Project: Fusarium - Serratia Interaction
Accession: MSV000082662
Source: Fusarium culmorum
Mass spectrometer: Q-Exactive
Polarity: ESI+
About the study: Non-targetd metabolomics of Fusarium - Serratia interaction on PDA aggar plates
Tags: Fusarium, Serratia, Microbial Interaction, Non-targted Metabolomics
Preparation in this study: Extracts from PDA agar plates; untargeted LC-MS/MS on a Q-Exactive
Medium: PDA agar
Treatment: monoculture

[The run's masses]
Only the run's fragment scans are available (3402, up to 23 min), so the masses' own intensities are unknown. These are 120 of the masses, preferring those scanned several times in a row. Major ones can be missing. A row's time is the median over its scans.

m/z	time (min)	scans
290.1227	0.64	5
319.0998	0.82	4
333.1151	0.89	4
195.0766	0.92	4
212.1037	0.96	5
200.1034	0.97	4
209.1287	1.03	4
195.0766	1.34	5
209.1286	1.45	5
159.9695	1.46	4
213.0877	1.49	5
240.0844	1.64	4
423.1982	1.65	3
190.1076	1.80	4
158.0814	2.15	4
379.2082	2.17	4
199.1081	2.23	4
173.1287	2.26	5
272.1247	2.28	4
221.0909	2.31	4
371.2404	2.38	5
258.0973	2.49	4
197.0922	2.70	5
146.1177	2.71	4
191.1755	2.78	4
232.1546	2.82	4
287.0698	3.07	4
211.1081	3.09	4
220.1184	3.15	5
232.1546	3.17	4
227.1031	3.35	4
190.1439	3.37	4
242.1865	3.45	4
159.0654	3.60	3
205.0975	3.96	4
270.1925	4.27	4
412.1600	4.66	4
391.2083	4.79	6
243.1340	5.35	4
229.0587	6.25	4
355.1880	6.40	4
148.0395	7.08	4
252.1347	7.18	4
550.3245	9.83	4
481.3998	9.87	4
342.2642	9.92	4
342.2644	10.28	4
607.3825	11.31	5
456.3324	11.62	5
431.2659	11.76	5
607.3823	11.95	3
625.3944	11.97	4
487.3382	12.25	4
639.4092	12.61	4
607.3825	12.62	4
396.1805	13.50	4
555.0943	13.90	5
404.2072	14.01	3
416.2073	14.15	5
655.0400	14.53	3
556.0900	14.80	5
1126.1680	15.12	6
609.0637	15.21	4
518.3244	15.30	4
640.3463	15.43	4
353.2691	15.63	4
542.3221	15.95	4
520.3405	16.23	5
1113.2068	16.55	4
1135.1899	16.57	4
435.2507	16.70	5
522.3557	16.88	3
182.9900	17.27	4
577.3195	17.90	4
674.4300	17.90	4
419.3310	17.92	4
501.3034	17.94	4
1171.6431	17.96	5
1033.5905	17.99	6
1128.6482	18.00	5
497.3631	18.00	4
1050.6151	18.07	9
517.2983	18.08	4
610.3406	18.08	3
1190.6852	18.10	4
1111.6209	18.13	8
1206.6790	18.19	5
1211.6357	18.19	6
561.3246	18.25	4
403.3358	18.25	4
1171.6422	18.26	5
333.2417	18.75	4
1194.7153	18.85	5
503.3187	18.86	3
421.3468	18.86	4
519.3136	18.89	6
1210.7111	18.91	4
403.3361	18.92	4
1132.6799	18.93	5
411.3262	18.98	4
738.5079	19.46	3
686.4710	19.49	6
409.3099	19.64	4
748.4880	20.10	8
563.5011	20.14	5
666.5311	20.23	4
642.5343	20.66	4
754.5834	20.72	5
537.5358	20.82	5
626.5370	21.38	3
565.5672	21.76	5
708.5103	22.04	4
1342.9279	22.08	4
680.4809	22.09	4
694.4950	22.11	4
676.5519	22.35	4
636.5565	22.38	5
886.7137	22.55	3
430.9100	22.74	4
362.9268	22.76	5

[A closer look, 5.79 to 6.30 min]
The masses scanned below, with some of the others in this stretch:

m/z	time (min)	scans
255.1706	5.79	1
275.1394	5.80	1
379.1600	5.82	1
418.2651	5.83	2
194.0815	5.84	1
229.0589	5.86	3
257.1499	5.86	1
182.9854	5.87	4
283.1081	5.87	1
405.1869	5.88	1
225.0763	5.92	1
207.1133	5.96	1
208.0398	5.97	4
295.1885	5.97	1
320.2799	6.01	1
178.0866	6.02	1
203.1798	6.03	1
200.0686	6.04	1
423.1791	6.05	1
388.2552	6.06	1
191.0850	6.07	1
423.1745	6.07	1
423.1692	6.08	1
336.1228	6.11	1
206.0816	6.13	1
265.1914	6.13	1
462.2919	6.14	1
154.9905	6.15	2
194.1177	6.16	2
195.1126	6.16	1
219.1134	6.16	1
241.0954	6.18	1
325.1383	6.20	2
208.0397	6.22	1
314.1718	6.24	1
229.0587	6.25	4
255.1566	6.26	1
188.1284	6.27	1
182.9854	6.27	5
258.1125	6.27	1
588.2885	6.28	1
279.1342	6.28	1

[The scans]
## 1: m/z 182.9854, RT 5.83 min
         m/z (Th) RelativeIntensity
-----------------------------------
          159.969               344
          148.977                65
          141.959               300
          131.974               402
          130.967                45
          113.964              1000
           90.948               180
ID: Likely inorganic or metal-containing ion.

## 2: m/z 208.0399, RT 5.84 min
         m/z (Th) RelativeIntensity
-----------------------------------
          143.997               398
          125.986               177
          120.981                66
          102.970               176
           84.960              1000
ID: Likely calcium adduct ion: CaC7H10N3O2+.

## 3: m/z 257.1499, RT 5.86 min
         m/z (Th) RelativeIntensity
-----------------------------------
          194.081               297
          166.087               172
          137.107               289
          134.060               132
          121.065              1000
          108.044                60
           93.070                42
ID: Best ion formula, uncertain: C12H21N2O4+. The call may need more than this one scan.
Peak formulas, by exact mass:
- 194.081 C10H12NO3+
- 166.087 C9H12NO2+ (loss of C3H9NO2)
- 137.107 C8H13N2+
- 134.060 C8H8NO+
- 121.065 C8H9O+
- 108.044 C6H6NO+
- 93.070 C7H9+

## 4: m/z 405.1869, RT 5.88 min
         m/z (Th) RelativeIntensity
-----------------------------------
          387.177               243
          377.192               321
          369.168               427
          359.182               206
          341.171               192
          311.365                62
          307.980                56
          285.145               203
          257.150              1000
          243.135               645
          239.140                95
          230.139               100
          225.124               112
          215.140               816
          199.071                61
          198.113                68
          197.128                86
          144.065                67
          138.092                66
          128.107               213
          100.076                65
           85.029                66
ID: Ion C17H29N2O9+, likely [M+H]+ of C17H28N2O9; structure open.
Peak formulas, by exact mass:
- 387.177 C17H27N2O8+ (loss of H2O)
- 377.192 C16H29N2O8+ (loss of CO)
- 369.168 C17H25N2O7+ (loss of 2 H2O)
- 359.182 C16H27N2O7+ (loss of CH2O2)
- 341.171 C16H25N2O6+ (loss of CH2O2 + H2O)
- 285.145 C13H21N2O5+
- 257.150 C12H21N2O4+
- 243.135 C11H19N2O4+
- 239.140 C12H19N2O3+
- 230.139 C11H20NO4+
- 225.124 C11H17N2O3+
- 215.140 C10H19N2O3+
- 199.071 C8H11N2O4+
- 198.113 C10H16NO3+
- 197.128 C10H17N2O2+
- 144.065 C6H10NO3+
- 138.092 C8H12NO+
- 128.107 C7H14NO+
- 100.076 C5H10NO+
- 85.029 C4H5O2+

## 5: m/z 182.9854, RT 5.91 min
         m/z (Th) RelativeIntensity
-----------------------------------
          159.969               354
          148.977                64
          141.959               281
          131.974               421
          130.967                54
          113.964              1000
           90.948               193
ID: Likely inorganic or metal-containing ion.

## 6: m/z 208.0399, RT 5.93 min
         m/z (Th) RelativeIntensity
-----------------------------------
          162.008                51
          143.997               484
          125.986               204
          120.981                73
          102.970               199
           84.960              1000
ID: Likely calcium adduct ion: CaC7H10N3O2+.

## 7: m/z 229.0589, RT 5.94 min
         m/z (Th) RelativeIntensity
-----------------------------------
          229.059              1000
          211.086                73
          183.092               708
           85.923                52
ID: Best ion formula, uncertain: C10H10N2NaO3+.

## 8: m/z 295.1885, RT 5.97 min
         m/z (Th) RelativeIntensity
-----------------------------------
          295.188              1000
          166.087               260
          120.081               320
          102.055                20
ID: Fragments with one fitting formula: 120.081 C8H10N+, 102.055 C4H8NO2+. Formula: undetermined. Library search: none.

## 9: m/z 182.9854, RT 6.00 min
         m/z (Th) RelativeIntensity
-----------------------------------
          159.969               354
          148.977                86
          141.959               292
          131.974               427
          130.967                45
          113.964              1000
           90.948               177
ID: Likely inorganic or metal-containing ion.

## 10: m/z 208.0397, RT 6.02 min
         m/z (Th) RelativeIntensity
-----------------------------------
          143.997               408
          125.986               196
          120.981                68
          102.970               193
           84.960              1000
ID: Likely calcium adduct ion: CaC7H10N3O2+.

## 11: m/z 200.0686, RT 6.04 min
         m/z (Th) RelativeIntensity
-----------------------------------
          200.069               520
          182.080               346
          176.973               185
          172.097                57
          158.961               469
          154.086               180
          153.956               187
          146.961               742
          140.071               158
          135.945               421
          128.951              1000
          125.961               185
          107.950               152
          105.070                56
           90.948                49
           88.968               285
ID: The ion is C10H11NNaO2+. This ion alone may not settle the call. Much of the strong signal is not assigned to this ion.

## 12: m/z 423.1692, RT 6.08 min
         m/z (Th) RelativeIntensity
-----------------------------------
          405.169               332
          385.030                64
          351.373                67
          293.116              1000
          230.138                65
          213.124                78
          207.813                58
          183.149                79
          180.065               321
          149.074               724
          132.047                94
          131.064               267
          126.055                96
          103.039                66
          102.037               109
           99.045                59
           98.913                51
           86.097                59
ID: Best ion formula, uncertain: C17H28NO11+. What was isolated is the M+1 isotope of that ion.

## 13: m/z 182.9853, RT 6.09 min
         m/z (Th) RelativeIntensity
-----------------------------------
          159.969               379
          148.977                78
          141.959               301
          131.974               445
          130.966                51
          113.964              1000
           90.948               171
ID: Likely inorganic or metal-containing ion.

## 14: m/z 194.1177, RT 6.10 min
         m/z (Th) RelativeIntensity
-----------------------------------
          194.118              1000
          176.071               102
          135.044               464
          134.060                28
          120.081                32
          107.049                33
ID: [M]+ of C11H16NO2; a weak lead is (4-carboxyphenyl)methyl-trimethylazanium, C[N+](C)(C)Cc1ccc(C(=O)O)cc1 or something close to it.
Structure candidates for C11H16NO2 [M]+, most likely first:
- (4-carboxyphenyl)methyl-trimethylazanium, C[N+](C)(C)Cc1ccc(C(=O)O)cc1 (32%)
- (3-carboxyphenyl)methyl-trimethylazanium, C[N+](C)(C)Cc1cccc(C(=O)O)c1 (6%)
- other (62%)
Peak formulas, by exact mass:
- 194.118 precursor
- 135.044 C8H7O2+ (loss of C3H9N)
- 134.060 C8H8NO+ (loss of C3H8O)
- 120.081 C8H10N+ (loss of C3H6O2)
- 107.049 C7H7O+ (loss of C4H9NO)

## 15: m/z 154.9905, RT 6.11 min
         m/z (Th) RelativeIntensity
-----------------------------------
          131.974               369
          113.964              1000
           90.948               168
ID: Likely inorganic or metal-containing ion.

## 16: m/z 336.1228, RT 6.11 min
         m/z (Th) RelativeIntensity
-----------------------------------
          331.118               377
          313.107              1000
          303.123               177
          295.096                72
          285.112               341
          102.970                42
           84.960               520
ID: Likely calcium adduct ion: CaC14H22N3O4+.

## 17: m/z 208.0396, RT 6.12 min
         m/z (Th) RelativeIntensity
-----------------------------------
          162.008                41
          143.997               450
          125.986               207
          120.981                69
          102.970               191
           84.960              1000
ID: Likely calcium adduct ion: CaC7H10N3O2+.

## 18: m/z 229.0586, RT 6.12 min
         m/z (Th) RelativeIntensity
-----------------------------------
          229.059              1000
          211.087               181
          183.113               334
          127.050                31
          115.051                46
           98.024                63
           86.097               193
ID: Fragments with one fitting formula: 127.050 C5H7N2O2+, 98.024 C4H4NO2+. Formula: undetermined. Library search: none.

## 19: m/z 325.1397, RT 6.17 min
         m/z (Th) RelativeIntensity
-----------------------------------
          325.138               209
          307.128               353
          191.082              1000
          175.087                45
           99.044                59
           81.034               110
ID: Likely Quinoxalinedione + 2Methyl +, Cc1cc2[nH]c(=O)c(=O)n(CC(O)C(O)C(O)CO)c2cc1C (C15H20N2O6, [M+H]+).
Structure candidates for C15H20N2O6 [M+H]+, most likely first:
- Quinoxalinedione + 2Methyl +, Cc1cc2[nH]c(=O)c(=O)n(CC(O)C(O)C(O)CO)c2cc1C (84%)
- other (16%)
Peak formulas, by exact mass:
- 325.138 precursor
- 307.128 C15H19N2O5+ (loss of H2O)
- 191.082 C10H11N2O2+
- 175.087 C10H11N2O+
- 99.044 C5H7O2+
- 81.034 C5H5O+

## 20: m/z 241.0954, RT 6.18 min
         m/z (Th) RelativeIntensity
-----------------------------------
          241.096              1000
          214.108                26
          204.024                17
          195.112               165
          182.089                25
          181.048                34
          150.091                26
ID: The ion is C12H14N2NaO2+. This ion alone may not settle the call.

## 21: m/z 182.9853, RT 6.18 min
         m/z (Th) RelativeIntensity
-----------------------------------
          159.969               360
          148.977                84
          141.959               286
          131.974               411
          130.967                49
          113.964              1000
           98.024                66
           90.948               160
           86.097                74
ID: Likely inorganic or metal-containing ion.

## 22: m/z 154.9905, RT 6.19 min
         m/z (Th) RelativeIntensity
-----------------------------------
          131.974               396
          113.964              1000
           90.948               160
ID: Likely inorganic or metal-containing ion.

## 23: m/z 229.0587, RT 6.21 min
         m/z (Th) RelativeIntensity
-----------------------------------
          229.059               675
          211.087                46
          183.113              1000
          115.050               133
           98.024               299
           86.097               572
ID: Fragments with one fitting formula: 115.050 C4H7N2O2+, 98.024 C4H4NO2+. Formula: undetermined. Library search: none.

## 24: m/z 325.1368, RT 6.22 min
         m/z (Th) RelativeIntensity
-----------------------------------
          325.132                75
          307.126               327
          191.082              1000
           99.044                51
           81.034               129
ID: Precursor loses H2O to 307.126. Ranked ion formulas (unconfirmed): C13H22N2NaO6+ 0.66. Top candidate: [M+Na]+ of C13H22N2O6. Under C13H22N2NaO6+: fragments: 307.126 C13H20N2NaO5+, 191.082 C10H11N2O2+, 99.044 C5H7O2+, 81.034 C5H5O+. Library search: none.

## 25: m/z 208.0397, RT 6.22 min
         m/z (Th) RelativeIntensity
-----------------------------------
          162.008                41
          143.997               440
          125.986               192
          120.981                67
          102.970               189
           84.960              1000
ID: Likely calcium adduct ion: CaC7H10N3O2+.

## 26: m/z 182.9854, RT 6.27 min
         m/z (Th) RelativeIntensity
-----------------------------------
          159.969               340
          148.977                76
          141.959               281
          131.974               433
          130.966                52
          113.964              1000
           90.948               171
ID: Likely inorganic or metal-containing ion.

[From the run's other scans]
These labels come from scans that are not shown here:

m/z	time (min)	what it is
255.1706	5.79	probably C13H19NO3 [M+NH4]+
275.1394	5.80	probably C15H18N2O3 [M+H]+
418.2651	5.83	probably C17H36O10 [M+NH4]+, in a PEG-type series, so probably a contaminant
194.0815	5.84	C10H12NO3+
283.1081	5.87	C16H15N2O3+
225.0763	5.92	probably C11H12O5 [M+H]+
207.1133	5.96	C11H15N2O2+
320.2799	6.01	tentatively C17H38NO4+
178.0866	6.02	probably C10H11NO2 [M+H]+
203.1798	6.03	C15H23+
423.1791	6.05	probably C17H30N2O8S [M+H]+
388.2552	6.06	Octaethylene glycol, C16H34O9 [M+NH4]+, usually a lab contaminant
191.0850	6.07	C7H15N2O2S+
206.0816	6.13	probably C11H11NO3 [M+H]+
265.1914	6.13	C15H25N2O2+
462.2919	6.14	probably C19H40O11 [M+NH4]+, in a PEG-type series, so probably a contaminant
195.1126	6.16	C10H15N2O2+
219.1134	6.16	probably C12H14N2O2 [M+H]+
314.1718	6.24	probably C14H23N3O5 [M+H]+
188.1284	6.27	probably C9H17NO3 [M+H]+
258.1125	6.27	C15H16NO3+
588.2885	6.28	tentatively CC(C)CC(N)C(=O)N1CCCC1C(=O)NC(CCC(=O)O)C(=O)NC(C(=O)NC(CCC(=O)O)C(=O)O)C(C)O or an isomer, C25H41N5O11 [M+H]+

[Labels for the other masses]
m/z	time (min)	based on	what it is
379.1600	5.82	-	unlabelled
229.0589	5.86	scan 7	tentatively C10H10N2NaO3+
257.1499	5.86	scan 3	tentatively C12H21N2O4+
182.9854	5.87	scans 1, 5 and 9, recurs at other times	probably an inorganic or metal-containing ion (perhaps background, or a peak's tail)
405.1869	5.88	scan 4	probably C17H28N2O9 [M+H]+
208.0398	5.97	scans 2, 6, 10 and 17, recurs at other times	probably a calcium adduct ion (perhaps background, or a peak's tail)
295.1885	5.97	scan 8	unlabelled
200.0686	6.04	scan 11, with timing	probably [M+Na]+ of the molecule that gives 178.0866 (C10H11NO2)
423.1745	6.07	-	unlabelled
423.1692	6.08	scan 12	perhaps an isotope peak of C17H28NO11+
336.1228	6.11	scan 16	probably a calcium adduct ion
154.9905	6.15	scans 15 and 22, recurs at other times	probably an inorganic or metal-containing ion (perhaps background, or a peak's tail)
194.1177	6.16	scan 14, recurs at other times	tentatively (4-carboxyphenyl)methyl-trimethylazanium or an isomer, C11H16NO2 [M]+, usually a lab contaminant (perhaps background, or a peak's tail)
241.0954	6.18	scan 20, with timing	probably [M+Na]+ of the molecule that gives 219.1134 (C12H14N2O2)
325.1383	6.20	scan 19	likely Quinoxalinedione + 2Methyl +, C15H20N2O6 [M+H]+
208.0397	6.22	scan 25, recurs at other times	probably a calcium adduct ion (perhaps background, or a peak's tail)
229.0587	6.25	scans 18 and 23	unlabelled
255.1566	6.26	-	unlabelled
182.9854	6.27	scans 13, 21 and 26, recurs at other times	probably an inorganic or metal-containing ion (perhaps background, or a peak's tail)
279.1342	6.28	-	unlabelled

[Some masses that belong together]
- At 6.02 min, 2 masses probably come from one molecule, C10H11NO2: 178.0866 [M+H]+ and 200.0686 [M+Na]+.
- At 6.16 min, 2 masses probably come from one molecule, C12H14N2O2: 219.1134 [M+H]+ and 241.0954 [M+Na]+.